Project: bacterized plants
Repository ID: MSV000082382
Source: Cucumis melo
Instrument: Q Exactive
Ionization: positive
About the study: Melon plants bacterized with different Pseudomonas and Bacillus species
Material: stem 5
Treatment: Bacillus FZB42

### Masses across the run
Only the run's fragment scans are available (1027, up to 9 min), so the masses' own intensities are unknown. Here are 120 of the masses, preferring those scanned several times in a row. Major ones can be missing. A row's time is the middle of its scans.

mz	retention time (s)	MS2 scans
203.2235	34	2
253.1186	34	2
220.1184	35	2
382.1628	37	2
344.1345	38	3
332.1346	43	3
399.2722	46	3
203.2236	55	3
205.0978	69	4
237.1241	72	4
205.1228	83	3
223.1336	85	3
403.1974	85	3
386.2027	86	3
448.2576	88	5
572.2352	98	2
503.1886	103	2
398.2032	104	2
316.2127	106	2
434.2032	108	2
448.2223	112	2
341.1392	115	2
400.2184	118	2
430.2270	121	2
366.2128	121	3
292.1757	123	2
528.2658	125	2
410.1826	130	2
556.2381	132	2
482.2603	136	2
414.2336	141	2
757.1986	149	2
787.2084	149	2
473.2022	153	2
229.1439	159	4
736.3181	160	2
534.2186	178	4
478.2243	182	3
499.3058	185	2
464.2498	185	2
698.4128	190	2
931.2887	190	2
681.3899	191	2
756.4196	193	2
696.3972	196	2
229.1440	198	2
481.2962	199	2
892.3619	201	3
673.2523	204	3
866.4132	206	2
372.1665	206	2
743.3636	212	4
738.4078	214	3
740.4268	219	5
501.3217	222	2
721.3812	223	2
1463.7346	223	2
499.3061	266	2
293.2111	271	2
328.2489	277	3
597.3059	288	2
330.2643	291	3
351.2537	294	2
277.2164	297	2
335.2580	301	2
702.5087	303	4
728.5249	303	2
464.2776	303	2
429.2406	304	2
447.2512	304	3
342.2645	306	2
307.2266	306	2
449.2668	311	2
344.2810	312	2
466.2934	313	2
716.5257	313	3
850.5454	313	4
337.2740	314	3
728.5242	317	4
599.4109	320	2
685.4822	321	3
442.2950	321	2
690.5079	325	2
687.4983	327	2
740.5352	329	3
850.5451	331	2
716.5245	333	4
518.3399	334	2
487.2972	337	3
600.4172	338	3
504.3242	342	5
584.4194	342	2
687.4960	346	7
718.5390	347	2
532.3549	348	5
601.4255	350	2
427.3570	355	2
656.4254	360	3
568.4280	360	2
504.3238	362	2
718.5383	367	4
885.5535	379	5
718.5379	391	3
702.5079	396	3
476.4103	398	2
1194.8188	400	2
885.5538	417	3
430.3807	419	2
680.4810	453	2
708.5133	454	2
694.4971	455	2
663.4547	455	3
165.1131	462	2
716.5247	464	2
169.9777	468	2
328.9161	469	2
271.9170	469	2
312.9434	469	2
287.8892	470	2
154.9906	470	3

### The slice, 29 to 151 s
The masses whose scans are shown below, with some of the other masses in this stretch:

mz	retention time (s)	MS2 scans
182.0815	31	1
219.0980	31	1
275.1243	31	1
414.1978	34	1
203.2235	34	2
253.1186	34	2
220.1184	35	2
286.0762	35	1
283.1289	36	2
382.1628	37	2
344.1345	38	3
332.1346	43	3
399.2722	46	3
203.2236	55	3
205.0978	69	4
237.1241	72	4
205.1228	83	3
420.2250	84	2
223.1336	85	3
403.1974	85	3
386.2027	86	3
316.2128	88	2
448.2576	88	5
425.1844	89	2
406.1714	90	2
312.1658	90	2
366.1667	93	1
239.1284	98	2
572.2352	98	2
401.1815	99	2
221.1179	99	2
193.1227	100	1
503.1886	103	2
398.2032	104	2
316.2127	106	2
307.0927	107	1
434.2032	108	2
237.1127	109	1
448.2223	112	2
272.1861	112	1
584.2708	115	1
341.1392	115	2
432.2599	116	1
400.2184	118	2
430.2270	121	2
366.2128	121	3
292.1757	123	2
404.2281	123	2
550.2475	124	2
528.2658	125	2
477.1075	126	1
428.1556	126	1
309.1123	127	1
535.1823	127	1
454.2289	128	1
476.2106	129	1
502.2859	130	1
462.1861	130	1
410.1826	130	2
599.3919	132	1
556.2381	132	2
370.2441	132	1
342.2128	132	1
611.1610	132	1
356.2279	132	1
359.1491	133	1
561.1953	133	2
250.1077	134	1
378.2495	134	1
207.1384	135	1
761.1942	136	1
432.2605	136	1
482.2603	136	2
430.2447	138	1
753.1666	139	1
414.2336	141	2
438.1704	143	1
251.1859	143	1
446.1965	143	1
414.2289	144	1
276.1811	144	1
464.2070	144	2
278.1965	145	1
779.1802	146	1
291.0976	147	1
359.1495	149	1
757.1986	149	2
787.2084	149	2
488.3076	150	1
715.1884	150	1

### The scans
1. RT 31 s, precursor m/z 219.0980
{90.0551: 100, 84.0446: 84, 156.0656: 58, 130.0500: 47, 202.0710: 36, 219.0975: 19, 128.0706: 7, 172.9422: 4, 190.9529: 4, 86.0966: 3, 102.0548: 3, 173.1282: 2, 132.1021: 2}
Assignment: Gamma-Glutamylalanine, C8H14N2O5, [M+H]+, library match (level 2). SMILES CC(NC(=O)CCC(N)C(=O)O)C(=O)O. (Organic acids and derivatives > Carboxylic acids and derivatives).
Peak assignments: 84.0446 C4H6NO+; 90.0551 C3H8NO2+; 102.0548 C4H8NO2+ (*CCC(N)C(=O)O); 128.0706 C6H10NO2+; 130.0500 C5H8NO3+; 156.0656 C7H10NO3+; 202.0710 C8H12NO5+; 219.0975 precursor

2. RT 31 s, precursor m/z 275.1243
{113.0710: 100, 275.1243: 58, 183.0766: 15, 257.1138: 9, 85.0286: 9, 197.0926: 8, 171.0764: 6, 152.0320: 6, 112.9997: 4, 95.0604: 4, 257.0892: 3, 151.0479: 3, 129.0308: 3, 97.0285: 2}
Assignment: Ion C11H19N2O6+, likely [M+H]+ of C11H18N2O6; structure open. Confidence 0.95. Likely class: Organooxygen compounds.
Peak assignments: 85.0286 C4H5O2+; 95.0604 C5H7N2+; 113.0710 C5H9N2O+; 171.0764 C7H11N2O3+; 183.0766 C8H11N2O3+; 197.0926 C9H13N2O3+; 257.1138 C11H17N2O5+; 275.1243 precursor
Chance of each structure for C11H18N2O6 [M+H]+: OCC1OC(OCCc2cnc[nH]2)C(O)C(O)C1O (in silico) 20%; other 80%

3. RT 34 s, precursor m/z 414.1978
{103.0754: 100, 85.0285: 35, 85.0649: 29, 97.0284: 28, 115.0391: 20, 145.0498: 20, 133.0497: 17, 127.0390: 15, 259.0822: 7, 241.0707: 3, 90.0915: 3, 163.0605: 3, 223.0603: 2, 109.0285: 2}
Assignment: Ion C16H32NO11+, likely [M+NH4]+ of C16H28O11; structure open. Confidence 0.99.
Peak assignments: 85.0285 C4H5O2+; 85.0649 C5H9O+; 97.0284 C5H5O2+; 103.0754 C5H11O2+; 115.0391 C5H7O3+; 127.0390 C6H7O3+; 133.0497 C5H9O4+; 145.0498 C6H9O4+
Chance of each structure for C16H28O11 [M+NH4]+: CC(=O)CC(C)OC1OC(COC2OCC(O)C(O)C2O)C(O)C(O)C1O (in silico) 13%; CCC(C)C(=O)OC1OC(COC2OCC(O)C(O)C2O)C(O)C(O)C1O 5%; other 82%

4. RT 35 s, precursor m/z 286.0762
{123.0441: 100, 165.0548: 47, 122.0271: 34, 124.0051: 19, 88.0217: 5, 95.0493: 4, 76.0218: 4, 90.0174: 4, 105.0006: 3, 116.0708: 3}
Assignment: Ion C12H16NO5S+, likely [M+H]+ of C12H15NO5S; structure open. Confidence 1.00. Likely class: Carboxylic acids and derivatives.
Peak assignments: 88.0217 C3H6NS+; 122.0271 C3H8NO2S+; 123.0441 C7H7O2+; 165.0548 C9H9O3+
Chance of each structure for C12H15NO5S [M+H]+: O=C(O)C(CS)NC(Cc1ccc(O)cc1)C(=O)O 13%; NC(CSC(CC(=O)O)c1ccc(O)cc1)C(=O)O (in silico) 13%; other 74%

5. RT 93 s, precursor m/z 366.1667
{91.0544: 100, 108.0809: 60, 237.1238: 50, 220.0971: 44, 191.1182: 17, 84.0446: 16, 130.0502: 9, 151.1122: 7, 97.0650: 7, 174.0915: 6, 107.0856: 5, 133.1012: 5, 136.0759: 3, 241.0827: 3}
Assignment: Ion C17H24N3O6+, likely [M+H]+ of C17H23N3O6; structure open. Confidence 0.99. Likely class: Carboxylic acids and derivatives.
Peak assignments: 84.0446 C4H6NO+; 91.0544 C7H7+; 97.0650 C6H9O+; 107.0856 C8H11+; 108.0809 C7H10N+; 130.0502 C5H8NO3+; 133.1012 C10H13+; 151.1122 C10H15O+; 174.0915 C11H12NO+; 191.1182 C11H15N2O+; 220.0971 C12H14NO3+; 237.1238 C12H17N2O3+
Chance of each structure for C17H23N3O6 [M+H]+: NC(CCC(=O)NC(CCC(=O)NCc1ccccc1)C(=O)O)C(=O)O (in silico) 23%; other 77%

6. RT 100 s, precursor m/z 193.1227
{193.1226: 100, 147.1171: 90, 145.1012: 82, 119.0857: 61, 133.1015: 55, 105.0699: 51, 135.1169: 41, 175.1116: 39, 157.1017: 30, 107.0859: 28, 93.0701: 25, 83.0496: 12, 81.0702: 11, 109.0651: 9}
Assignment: Ion formula C12H17O2+; adduct and structure open. Confidence 0.99.
Peak assignments: 81.0702 C6H9+; 83.0496 C5H7O+; 93.0701 C7H9+; 105.0699 C8H9+; 107.0859 C8H11+; 109.0651 C7H9O+; 119.0857 C9H11+; 133.1015 C10H13+; 135.1169 C10H15+; 145.1012 C11H13+; 147.1171 C11H15+; 157.1017 C12H13+; 175.1116 C12H15O+; 193.1226 precursor

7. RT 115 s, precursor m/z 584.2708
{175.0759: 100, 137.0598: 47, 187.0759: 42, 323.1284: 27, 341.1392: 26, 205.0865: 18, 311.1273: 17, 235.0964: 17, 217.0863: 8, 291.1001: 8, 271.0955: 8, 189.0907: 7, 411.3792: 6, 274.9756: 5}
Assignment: Ion C28H42NO12+, likely [M+NH4]+ of C28H38O12; structure open. Confidence 0.95. Likely class: Lignan glycosides.
Peak assignments: 137.0598 C8H9O2+; 175.0759 C11H11O2+; 187.0759 C12H11O2+; 189.0907 C12H13O2+; 205.0865 C12H13O3+; 217.0863 C13H13O3+; 235.0964 C13H15O4+; 311.1273 C19H19O4+

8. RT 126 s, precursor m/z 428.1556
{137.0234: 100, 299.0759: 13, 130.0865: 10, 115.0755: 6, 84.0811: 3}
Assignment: Ion formula C19H26NO10+; adduct and structure open. Confidence 0.98.
Peak assignments: 115.0755 C6H11O2+; 130.0865 C6H12NO2+; 137.0234 C7H5O3+; 299.0759 C13H15O8+

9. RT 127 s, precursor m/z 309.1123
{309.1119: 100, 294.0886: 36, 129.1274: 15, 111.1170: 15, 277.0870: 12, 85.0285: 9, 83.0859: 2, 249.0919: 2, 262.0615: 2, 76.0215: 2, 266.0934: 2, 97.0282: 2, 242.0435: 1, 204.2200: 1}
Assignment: Ion formula probably C19H17O4+. Confidence 0.60.
Peak assignments: 85.0285 C4H5O2+; 97.0282 C5H5O2+; 249.0919 C17H13O2+; 277.0870 C18H13O3+; 294.0886 C18H14O4+•; 309.1119 precursor

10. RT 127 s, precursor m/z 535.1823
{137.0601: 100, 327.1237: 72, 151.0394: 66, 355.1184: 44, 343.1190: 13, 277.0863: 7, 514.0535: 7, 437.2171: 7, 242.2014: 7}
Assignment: Ion formula probably C26H31O12+. Confidence 0.78.
Peak assignments: 137.0601 C8H9O2+; 151.0394 C8H7O3+; 277.0863 C18H13O3+; 327.1237 C19H19O5+; 343.1190 C19H19O6+; 355.1184 C20H19O6+

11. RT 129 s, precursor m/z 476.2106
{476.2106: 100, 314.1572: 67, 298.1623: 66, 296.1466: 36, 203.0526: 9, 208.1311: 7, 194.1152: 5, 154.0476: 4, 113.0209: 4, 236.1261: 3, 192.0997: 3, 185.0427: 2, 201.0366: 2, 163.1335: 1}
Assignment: Ion C19H35NNaO11+, likely [M+Na]+ of C19H35NO11; structure open. Confidence 0.86.
Peak assignments: 113.0209 C3H6NaO3+; 154.0476 C5H9NNaO3+; 192.0997 C9H15NNaO2+; 194.1152 C9H17NNaO2+; 203.0526 C6H12NaO6+; 208.1311 C10H19NNaO2+; 236.1261 C11H19NNaO3+; 296.1466 C13H23NNaO5+; 298.1623 C13H25NNaO5+; 314.1572 C13H25NNaO6+; 476.2106 precursor

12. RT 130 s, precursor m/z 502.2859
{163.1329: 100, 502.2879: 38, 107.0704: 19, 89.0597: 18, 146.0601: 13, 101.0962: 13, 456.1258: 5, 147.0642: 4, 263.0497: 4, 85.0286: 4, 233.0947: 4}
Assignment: Ion formula probably C21H44NO12+. Confidence 0.68.
Peak assignments: 89.0597 C4H9O2+; 101.0962 C6H13O+; 107.0704 C4H11O3+; 163.1329 C8H19O3+; 502.2879 precursor

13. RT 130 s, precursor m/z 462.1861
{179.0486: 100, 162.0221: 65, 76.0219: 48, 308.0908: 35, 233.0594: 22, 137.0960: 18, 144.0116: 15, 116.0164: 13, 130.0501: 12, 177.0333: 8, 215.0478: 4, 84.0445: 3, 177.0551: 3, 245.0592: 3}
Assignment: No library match. Formula: undetermined. Fragments with one fitting formula: 137.0960 C9H13O+, 130.0501 C5H8NO3+.

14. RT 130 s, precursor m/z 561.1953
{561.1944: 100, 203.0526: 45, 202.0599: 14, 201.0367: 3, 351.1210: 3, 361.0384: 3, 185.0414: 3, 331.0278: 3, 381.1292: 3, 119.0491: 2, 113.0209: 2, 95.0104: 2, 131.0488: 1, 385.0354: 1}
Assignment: Tentatively COc1cc(C(OC2OC(CO)C(O)C(O)C2O)C(CO)Oc2ccc(C=CCO)cc2OC)ccc1O or a related isomer (C26H34O12, [M+Na]+). Confidence 0.52.
Peak assignments: 95.0104 C3H4NaO2+; 113.0209 C3H6NaO3+; 119.0491 C8H7O+; 185.0414 C6H10NaO5+; 201.0367 C6H10NaO6+; 202.0599 C10H11NaO3+•; 203.0526 C6H12NaO6+; 331.0278 C10H12NaO11+; 351.1210 C19H20NaO5+; 361.0384 C11H14NaO12+; 561.1944 precursor
Chance of each structure for C26H34O12 [M+Na]+: COc1cc(C(OC2OC(CO)C(O)C(O)C2O)C(CO)Oc2ccc(C=CCO)cc2OC)ccc1O 18%; COc1ccc(C(OC2OC(CO)C(O)C(O)C2O)C(CO)Oc2ccc(C=CCO)cc2OC)cc1O 4%; other 78%

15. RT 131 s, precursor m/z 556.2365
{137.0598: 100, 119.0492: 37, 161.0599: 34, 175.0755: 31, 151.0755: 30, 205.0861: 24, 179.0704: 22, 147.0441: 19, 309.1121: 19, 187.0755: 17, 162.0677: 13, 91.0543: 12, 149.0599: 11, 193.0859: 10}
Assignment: Elutes with scan 14, and together they fit one molecule, C26H34O12, as [M+Na]+ there and [M+NH4]+ here. Tentatively COc1cc(C(OC2OC(CO)C(O)C(O)C2O)C(CO)Oc2ccc(C=CCO)cc2OC)ccc1O or a related isomer (C26H34O12, [M+NH4]+). Confidence 0.53.
Peak assignments: 91.0543 C7H7+; 119.0492 C8H7O+; 137.0598 C8H9O2+; 147.0441 C9H7O2+; 149.0599 C9H9O2+; 151.0755 C9H11O2+; 161.0599 C10H9O2+; 162.0677 C10H10O2+•; 175.0755 C11H11O2+; 179.0704 C10H11O3+; 187.0755 C12H11O2+; 193.0859 C11H13O3+; 205.0861 C12H13O3+

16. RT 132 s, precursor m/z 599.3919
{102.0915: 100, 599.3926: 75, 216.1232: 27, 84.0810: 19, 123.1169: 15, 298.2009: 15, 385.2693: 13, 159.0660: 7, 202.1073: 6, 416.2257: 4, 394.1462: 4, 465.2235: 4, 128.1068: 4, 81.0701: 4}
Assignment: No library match. Ranked ion formulas (unconfirmed): C31H55N2O9+, score 0.28. Fragments with one fitting formula: 123.1169 C9H15+, 102.0915 C5H12NO+, 84.0810 C5H10N+.

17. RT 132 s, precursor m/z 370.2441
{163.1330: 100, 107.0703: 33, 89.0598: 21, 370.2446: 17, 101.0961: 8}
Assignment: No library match. Ranked ion formulas (unconfirmed): C16H36NO8+, score 0.86. If right, neutral C16H32O8, [M+NH4]+. Assuming C16H36NO8+: assigned ions: 163.1330 C8H19O3+, 107.0703 C4H11O3+, 101.0961 C6H13O+, 89.0598 C4H9O2+.

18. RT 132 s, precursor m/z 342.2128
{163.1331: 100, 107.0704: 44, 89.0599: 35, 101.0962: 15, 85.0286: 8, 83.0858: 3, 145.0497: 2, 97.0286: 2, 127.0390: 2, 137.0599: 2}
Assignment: Likely CCCCOCCOCCOC1OC(CO)C(O)C(O)C1O or a close isomer (C14H28O8, [M+NH4]+). Confidence 0.74. Likely class: Organooxygen compounds.
Peak assignments: 85.0286 C4H5O2+; 89.0599 C4H9O2+; 101.0962 C6H13O+; 107.0704 C4H11O3+; 163.1331 C8H19O3+

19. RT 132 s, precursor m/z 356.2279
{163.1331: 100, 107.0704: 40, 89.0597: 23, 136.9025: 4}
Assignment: Ion formula probably C15H34NO8+. Confidence 0.70.
Peak assignments: 89.0597 C4H9O2+; 107.0704 C4H11O3+; 163.1331 C8H19O3+

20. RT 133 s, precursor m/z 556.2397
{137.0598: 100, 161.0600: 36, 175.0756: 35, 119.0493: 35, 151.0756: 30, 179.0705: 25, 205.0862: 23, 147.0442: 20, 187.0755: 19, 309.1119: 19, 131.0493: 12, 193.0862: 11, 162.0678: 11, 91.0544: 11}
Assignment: Elutes with scan 14, and the two masses fit one molecule, C26H34O12, as [M+Na]+ there and [M+NH4]+ here. Tentatively COc1cc(C(OC2OC(CO)C(O)C(O)C2O)C(CO)Oc2ccc(C=CCO)cc2OC)ccc1O or a related isomer (C26H34O12, [M+NH4]+). Confidence 0.53.
Peak assignments: 91.0544 C7H7+; 119.0493 C8H7O+; 131.0493 C9H7O+; 137.0598 C8H9O2+; 147.0442 C9H7O2+; 151.0756 C9H11O2+; 161.0600 C10H9O2+; 162.0678 C10H10O2+•; 175.0756 C11H11O2+; 179.0705 C10H11O3+; 187.0755 C12H11O2+; 193.0862 C11H13O3+; 205.0862 C12H13O3+

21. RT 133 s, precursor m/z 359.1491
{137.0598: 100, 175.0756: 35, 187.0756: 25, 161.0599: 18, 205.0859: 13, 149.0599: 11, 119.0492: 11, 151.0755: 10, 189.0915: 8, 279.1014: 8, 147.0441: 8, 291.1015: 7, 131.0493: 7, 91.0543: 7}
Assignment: [M+H-H2O]+ of C20H24O7; best candidate, uncertain: COc1cc(C(O)C(CO)Oc2ccc(C=CCO)cc2OC)ccc1O. Confidence 0.58.
Peak assignments: 91.0543 C7H7+; 119.0492 C8H7O+; 131.0493 C9H7O+; 137.0598 C8H9O2+; 147.0441 C9H7O2+; 149.0599 C9H9O2+; 151.0755 C9H11O2+; 161.0599 C10H9O2+; 175.0756 C11H11O2+; 187.0756 C12H11O2+; 189.0915 C12H13O2+; 205.0859 C12H13O3+; 279.1014 C18H15O3+; 291.1015 C19H15O3+
Chance of each structure for C20H24O7 [M+H-H2O]+: COc1cc(C(O)C(CO)Oc2ccc(C=CCO)cc2OC)ccc1O 58%; other 42%

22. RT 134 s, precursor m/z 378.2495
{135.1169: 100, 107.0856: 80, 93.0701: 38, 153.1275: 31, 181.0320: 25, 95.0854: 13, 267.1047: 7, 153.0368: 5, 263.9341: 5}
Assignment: Ion C18H36NO7+, likely [M+NH4]+ of C18H32O7; structure open. Confidence 0.96.
Peak assignments: 93.0701 C7H9+; 95.0854 C7H11+; 107.0856 C8H11+; 135.1169 C10H15+; 153.1275 C10H17O+

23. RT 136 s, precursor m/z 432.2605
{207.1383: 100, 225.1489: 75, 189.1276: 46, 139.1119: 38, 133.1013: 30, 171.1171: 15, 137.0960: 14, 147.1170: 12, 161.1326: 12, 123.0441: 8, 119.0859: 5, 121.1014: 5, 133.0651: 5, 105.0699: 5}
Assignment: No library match. Ranked ion formulas (unconfirmed): C21H38NO8+, score 0.73; C22H42NO3S2+, score 0.17. If right, neutral C21H34O8, [M+NH4]+. Assuming C21H38NO8+: assigned product ions: 225.1489 C13H21O3+, 207.1383 C13H19O2+, 189.1276 C13H17O+, 171.1171 C13H15+, 161.1326 C12H17+, 147.1170 C11H15+, 139.1119 C9H15O+, 137.0960 C9H13O+, 133.1013 C10H13+, 133.0651 C9H9O+, 123.0441 C7H7O2+, 121.1014 C9H13+, 119.0859 C9H11+, 105.0699 C8H9+.

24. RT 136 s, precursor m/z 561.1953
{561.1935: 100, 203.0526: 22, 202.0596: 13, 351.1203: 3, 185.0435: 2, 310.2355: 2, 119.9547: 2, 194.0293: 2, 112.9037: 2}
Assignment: Tentatively COc1cc(C(OC2OC(CO)C(O)C(O)C2O)C(CO)Oc2ccc(C=CCO)cc2OC)ccc1O or a related isomer (C26H34O12, [M+Na]+). Confidence 0.53.
Peak assignments: 202.0596 C10H11NaO3+•; 203.0526 C6H12NaO6+; 351.1203 C19H20NaO5+; 561.1935 precursor
Chance of each structure for C26H34O12 [M+Na]+: COc1cc(C(OC2OC(CO)C(O)C(O)C2O)C(CO)Oc2ccc(C=CCO)cc2OC)ccc1O 23%; COc1ccc(C(OC2OC(CO)C(O)C(O)C2O)C(CO)Oc2ccc(C=CCO)cc2OC)cc1O 10%; Citrusin A, COc1cc(C=CCO)ccc1OC(CO)C(O)c1ccc(OC2OC(CO)C(O)C(O)C2O)c(OC)c1 6%; COc1cc(C(O)C(COC2OC(CO)C(O)C(O)C2O)Oc2ccc(C=CCO)cc2OC)ccc1O 5%; other 56%

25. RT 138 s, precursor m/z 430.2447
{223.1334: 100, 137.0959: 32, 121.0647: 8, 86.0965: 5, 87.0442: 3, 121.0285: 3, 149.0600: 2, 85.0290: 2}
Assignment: Ion formula probably C21H36NO8+. Confidence 0.66.
Peak assignments: 121.0647 C8H9O+; 137.0959 C9H13O+; 223.1334 C13H19O3+

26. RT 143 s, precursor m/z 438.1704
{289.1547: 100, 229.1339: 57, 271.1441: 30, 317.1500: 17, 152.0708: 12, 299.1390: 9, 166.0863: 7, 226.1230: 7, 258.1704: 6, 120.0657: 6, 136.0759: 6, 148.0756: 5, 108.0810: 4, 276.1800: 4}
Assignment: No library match. Ranked ion formulas (unconfirmed): C20H28N3O6S+, score 0.70. If right, neutral C20H27N3O6S, [M+H]+. Assuming C20H28N3O6S+: assigned ions: 317.1500 C17H21N2O4+, 299.1390 C17H19N2O3+, 289.1547 C16H21N2O3+, 271.1441 C16H19N2O2+, 258.1704 C13H24NO4+, 229.1339 C14H17N2O+, 166.0863 C9H12NO2+, 152.0708 C8H10NO2+, 148.0756 C9H10NO+, 136.0759 C8H10NO+, 120.0657 C4H10NO3+, 108.0810 C7H10N+.

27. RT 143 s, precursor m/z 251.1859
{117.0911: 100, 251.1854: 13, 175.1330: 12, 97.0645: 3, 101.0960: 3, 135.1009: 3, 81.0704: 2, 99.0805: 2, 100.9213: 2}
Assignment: Ion formula C12H27O5+; adduct and structure open. Confidence 1.00. Likely class: Organooxygen compounds. Possibly formed in the source.
Peak assignments: 117.0911 C6H13O2+; 175.1330 C9H19O3+; 251.1854 precursor

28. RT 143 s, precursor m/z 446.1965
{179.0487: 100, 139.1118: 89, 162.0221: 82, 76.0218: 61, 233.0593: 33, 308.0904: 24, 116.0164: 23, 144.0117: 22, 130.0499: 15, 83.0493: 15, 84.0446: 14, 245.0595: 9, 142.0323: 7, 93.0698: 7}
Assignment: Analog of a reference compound (CC(C)=CCCC(C)=CCNC(CCC(=O)NC(CS)C(=O)NCC(=O)O)C(=O)O); mass difference +1.9793, +O -CH2. That gives C19H31N3O7S ([M+H]+). The formula is firmer than the structure.
Peak assignments: 76.0218 C2H6NS+; 83.0493 C5H7O+; 84.0446 C4H6NO+; 116.0164 C4H6NOS+; 130.0499 C5H8NO3+; 139.1118 C9H15O+; 142.0323 C6H8NOS+; 144.0117 C5H6NO2S+; 162.0221 C5H8NO3S+; 308.0904 C10H18N3O6S+

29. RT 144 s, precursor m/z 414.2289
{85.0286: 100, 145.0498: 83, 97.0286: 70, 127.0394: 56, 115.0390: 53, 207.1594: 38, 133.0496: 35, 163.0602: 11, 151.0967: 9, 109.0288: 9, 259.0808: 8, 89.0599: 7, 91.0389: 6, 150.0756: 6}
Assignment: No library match. Ranked ion formulas (unconfirmed): C24H32NO5+, score 0.66. Assuming C24H32NO5+: peaks explained: 207.1594 C10H23O4+, 163.0602 C6H11O5+, 151.0967 C6H15O4+, 150.0756 C5H12NO4+, 145.0498 C6H9O4+, 133.0496 C5H9O4+, 127.0394 C6H7O3+, 115.0390 C5H7O3+, 109.0288 C6H5O2+, 97.0286 C5H5O2+, 91.0389 C3H7O3+, 85.0286 C4H5O2+.

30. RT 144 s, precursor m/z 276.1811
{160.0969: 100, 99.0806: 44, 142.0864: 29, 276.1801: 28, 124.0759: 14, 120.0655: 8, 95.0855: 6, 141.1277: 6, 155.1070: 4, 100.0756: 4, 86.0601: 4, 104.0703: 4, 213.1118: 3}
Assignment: Ion formula C13H26NO5+; adduct and structure open. Confidence 0.99.
Peak assignments: 95.0855 C7H11+; 99.0806 C6H11O+; 100.0756 C5H10NO+; 120.0655 C4H10NO3+; 124.0759 C7H10NO+; 141.1277 C9H17O+; 142.0864 C7H12NO2+; 155.1070 C9H15O2+; 160.0969 C7H14NO3+; 276.1801 precursor

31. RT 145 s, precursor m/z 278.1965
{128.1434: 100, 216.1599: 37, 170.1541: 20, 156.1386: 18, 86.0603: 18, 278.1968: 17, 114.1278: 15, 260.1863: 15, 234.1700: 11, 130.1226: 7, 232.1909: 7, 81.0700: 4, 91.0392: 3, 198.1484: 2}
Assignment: Ion C13H28NO5+, likely [M+H]+ of C13H27NO5; structure open. Confidence 0.84.
Peak assignments: 81.0700 C6H9+; 86.0603 C4H8NO+; 114.1278 C7H16N+; 128.1434 C8H18N+; 130.1226 C7H16NO+; 156.1386 C9H18NO+; 170.1541 C10H20NO+; 216.1599 C11H22NO3+; 232.1909 C12H26NO3+; 234.1700 C11H24NO4+; 260.1863 C13H26NO4+; 278.1968 precursor

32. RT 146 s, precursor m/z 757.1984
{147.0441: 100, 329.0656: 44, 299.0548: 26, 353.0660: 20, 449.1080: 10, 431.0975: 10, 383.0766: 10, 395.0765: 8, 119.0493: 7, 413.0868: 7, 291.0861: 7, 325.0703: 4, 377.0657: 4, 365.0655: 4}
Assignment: [M+H]+ of C36H36O18: Isoorientin 2''-[p-coumaroyl-(->6)-glucoside], O=C(C=Cc1ccc(O)cc1)OCC1OC(OC2C(c3c(O)cc4oc(-c5ccc(O)c(O)c5)cc(=O)c4c3O)OC(CO)C(O)C2O)C(O)C(O)C1O, or an isomer much like it. Confidence 0.99. Likely class: Flavonoids.
Peak assignments: 119.0493 C8H7O+; 147.0441 C9H7O2+; 291.0861 C15H15O6+; 299.0548 C16H11O6+; 325.0703 C18H13O6+; 329.0656 C17H13O7+; 353.0660 C19H13O7+; 383.0766 C20H15O8+; 395.0765 C21H15O8+; 413.0868 C21H17O9+; 431.0975 C21H19O10+; 449.1080 C21H21O11+
Chance of each structure for C36H36O18 [M+H]+: Isoorientin 2''-[p-coumaroyl-(->6)-glucoside], O=C(C=Cc1ccc(O)cc1)OCC1OC(OC2C(c3c(O)cc4oc(-c5ccc(O)c(O)c5)cc(=O)c4c3O)OC(CO)C(O)C2O)C(O)C(O)C1O 10%; O=C(C=Cc1ccc(O)cc1)OCC1OC(Oc2cc3oc(-c4ccc(O)c(O)c4)cc(=O)c3c(O)c2C2OC(CO)C(O)C(O)C2O)C(O)C(O)C1O (in silico) 7%; other 83%

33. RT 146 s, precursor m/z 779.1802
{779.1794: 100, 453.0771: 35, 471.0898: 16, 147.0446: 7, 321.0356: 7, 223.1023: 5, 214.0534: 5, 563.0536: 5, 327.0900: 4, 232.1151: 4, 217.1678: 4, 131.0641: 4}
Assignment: Elutes with scan 32, and the two masses fit one molecule, C36H36O18, as [M+H]+ there and [M+Na]+ here. So this ion is probably C36H36NaO18+.

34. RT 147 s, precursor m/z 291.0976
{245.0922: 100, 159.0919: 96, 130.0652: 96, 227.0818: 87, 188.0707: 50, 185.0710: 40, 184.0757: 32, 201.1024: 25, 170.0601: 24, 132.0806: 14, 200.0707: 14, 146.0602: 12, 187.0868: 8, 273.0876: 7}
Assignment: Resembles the [M+H]+ spectrum of 3-hydroxypropionyl tryptophan (O=C(CCO)NC(Cc1c[nH]c2ccccc12)C(=O)O, m/z 277.1183); the precursor differs by +O -H2. Likely C14H14N2O5, observed as [M+H]+. Treat the relationship as a lead only.
Peak assignments: 130.0652 C9H8N+; 132.0806 C9H10N+; 146.0602 C9H8NO+; 159.0919 C10H11N2+; 170.0601 C11H8NO+; 184.0757 C12H10NO+; 187.0868 C11H11N2O+; 188.0707 C11H10NO2+; 227.0818 C13H11N2O2+; 245.0922 C13H13N2O3+; 273.0876 C14H13N2O4+

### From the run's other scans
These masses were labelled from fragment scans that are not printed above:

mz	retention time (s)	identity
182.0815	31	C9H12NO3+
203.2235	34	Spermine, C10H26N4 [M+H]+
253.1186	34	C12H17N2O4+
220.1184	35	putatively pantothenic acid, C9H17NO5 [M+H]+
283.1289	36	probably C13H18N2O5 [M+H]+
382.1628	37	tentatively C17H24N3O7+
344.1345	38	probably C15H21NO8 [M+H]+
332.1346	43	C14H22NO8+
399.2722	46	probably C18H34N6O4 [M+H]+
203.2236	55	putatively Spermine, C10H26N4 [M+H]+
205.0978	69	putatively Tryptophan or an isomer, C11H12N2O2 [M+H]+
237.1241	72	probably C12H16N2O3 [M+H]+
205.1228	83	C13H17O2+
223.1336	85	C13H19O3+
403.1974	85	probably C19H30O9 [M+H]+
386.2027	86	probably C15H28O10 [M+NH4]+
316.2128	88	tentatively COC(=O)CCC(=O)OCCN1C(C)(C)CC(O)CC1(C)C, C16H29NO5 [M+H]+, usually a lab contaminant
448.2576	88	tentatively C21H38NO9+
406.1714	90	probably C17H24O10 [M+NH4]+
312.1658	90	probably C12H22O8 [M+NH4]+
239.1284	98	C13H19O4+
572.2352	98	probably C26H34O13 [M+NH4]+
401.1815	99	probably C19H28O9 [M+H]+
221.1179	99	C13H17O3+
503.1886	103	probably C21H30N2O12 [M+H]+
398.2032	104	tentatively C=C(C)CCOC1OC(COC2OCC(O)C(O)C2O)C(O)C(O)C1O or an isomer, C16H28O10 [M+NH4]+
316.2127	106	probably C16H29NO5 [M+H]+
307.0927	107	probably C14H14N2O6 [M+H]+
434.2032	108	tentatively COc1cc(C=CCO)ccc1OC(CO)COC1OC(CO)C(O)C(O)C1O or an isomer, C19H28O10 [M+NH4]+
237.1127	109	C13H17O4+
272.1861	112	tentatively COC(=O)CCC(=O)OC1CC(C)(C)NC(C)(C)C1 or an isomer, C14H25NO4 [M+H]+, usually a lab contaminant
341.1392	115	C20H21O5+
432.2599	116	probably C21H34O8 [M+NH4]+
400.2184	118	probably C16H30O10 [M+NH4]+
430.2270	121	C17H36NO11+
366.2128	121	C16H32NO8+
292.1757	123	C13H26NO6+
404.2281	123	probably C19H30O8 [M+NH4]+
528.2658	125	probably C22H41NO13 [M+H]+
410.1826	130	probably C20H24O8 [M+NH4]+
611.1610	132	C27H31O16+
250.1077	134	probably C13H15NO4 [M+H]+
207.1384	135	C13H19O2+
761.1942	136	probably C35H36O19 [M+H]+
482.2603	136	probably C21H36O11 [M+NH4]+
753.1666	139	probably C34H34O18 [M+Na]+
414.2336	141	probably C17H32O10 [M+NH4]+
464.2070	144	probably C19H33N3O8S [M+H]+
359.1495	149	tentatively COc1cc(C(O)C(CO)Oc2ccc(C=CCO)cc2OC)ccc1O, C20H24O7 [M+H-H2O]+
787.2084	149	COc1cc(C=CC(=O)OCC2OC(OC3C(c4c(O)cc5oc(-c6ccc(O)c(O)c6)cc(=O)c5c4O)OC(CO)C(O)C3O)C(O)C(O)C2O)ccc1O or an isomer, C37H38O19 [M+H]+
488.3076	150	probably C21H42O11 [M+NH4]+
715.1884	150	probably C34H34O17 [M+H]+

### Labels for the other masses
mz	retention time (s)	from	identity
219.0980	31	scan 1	putatively Gamma-Glutamylalanine, C8H14N2O5 [M+H]+
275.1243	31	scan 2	probably C11H18N2O6 [M+H]+
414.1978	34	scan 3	probably C16H28O11 [M+NH4]+
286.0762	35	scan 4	probably C12H15NO5S [M+H]+
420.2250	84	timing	probably [M+NH4]+ of the molecule that gives 403.1974 (C19H30O9)
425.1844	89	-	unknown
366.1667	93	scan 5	probably C17H23N3O6 [M+H]+
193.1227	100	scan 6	C12H17O2+
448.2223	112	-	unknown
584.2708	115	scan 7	probably C28H38O12 [M+NH4]+
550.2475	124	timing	probably [M+Na]+ of the molecule that gives 528.2658 (C22H41NO13)
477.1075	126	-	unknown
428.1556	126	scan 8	C19H26NO10+
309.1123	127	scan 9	tentatively C19H17O4+
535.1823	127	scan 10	tentatively C26H31O12+
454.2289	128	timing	probably [M+H]+ of the molecule that gives 476.2106 (C19H35NO11)
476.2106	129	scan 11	probably C19H35NO11 [M+Na]+
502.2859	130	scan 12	tentatively C21H44NO12+
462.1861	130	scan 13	unknown
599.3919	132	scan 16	unknown
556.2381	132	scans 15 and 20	tentatively COc1cc(C(OC2OC(CO)C(O)C(O)C2O)C(CO)Oc2ccc(C=CCO)cc2OC)ccc1O or an isomer, C26H34O12 [M+NH4]+
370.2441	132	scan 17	unknown
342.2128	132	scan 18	likely CCCCOCCOCCOC1OC(CO)C(O)C(O)C1O or an isomer, C14H28O8 [M+NH4]+, usually a lab contaminant
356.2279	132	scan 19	tentatively C15H34NO8+
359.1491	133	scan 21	tentatively COc1cc(C(O)C(CO)Oc2ccc(C=CCO)cc2OC)ccc1O, C20H24O7 [M+H-H2O]+
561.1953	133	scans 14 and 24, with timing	probably [M+Na]+ of the molecule that gives 556.2381 (C26H34O12)
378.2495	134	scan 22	probably C18H32O7 [M+NH4]+
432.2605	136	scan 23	unknown
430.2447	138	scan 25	tentatively C21H36NO8+
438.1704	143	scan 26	unknown
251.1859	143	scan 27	C12H27O5+
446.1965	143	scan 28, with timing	probably [M+H-H2O]+ of the molecule that gives 464.2070 (C19H33N3O8S)
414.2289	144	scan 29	unknown
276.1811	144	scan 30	C13H26NO5+
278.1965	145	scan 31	probably C13H27NO5 [M+H]+
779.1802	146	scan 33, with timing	probably [M+Na]+ of the molecule that gives 757.1986 (C36H36O18)
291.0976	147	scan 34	probably C14H14N2O5 [M+H]+
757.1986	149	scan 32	Isoorientin 2''-[p-coumaroyl-(->6)-glucoside] or an isomer, C36H36O18 [M+H]+

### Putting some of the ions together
- At 85 s, 2 masses probably come from one molecule, C19H30O9: 403.1974 [M+H]+ and 420.2250 [M+NH4]+.
- At 125 s, 2 masses probably come from one molecule, C22H41NO13: 528.2658 [M+H]+ and 550.2475 [M+Na]+.
- At 129 s, 2 masses probably come from one molecule, C19H35NO11: 476.2106 [M+Na]+ and 454.2289 [M+H]+.
- At 132 s, 2 masses probably come from one molecule, tentatively COc1cc(C(OC2OC(CO)C(O)C(O)C2O)C(CO)Oc2ccc(C=CCO)cc2OC)ccc1O or an isomer (C26H34O12): 556.2381 [M+NH4]+ and 561.1953 [M+Na]+.
- At 144 s, 2 masses probably come from one molecule, C19H33N3O8S: 464.2070 [M+H]+ and 446.1965 [M+H-H2O]+.
- At 149 s, 2 masses probably come from one molecule, Isoorientin 2''-[p-coumaroyl-(->6)-glucoside] or an isomer (C36H36O18): 757.1986 [M+H]+ and 779.1802 [M+Na]+.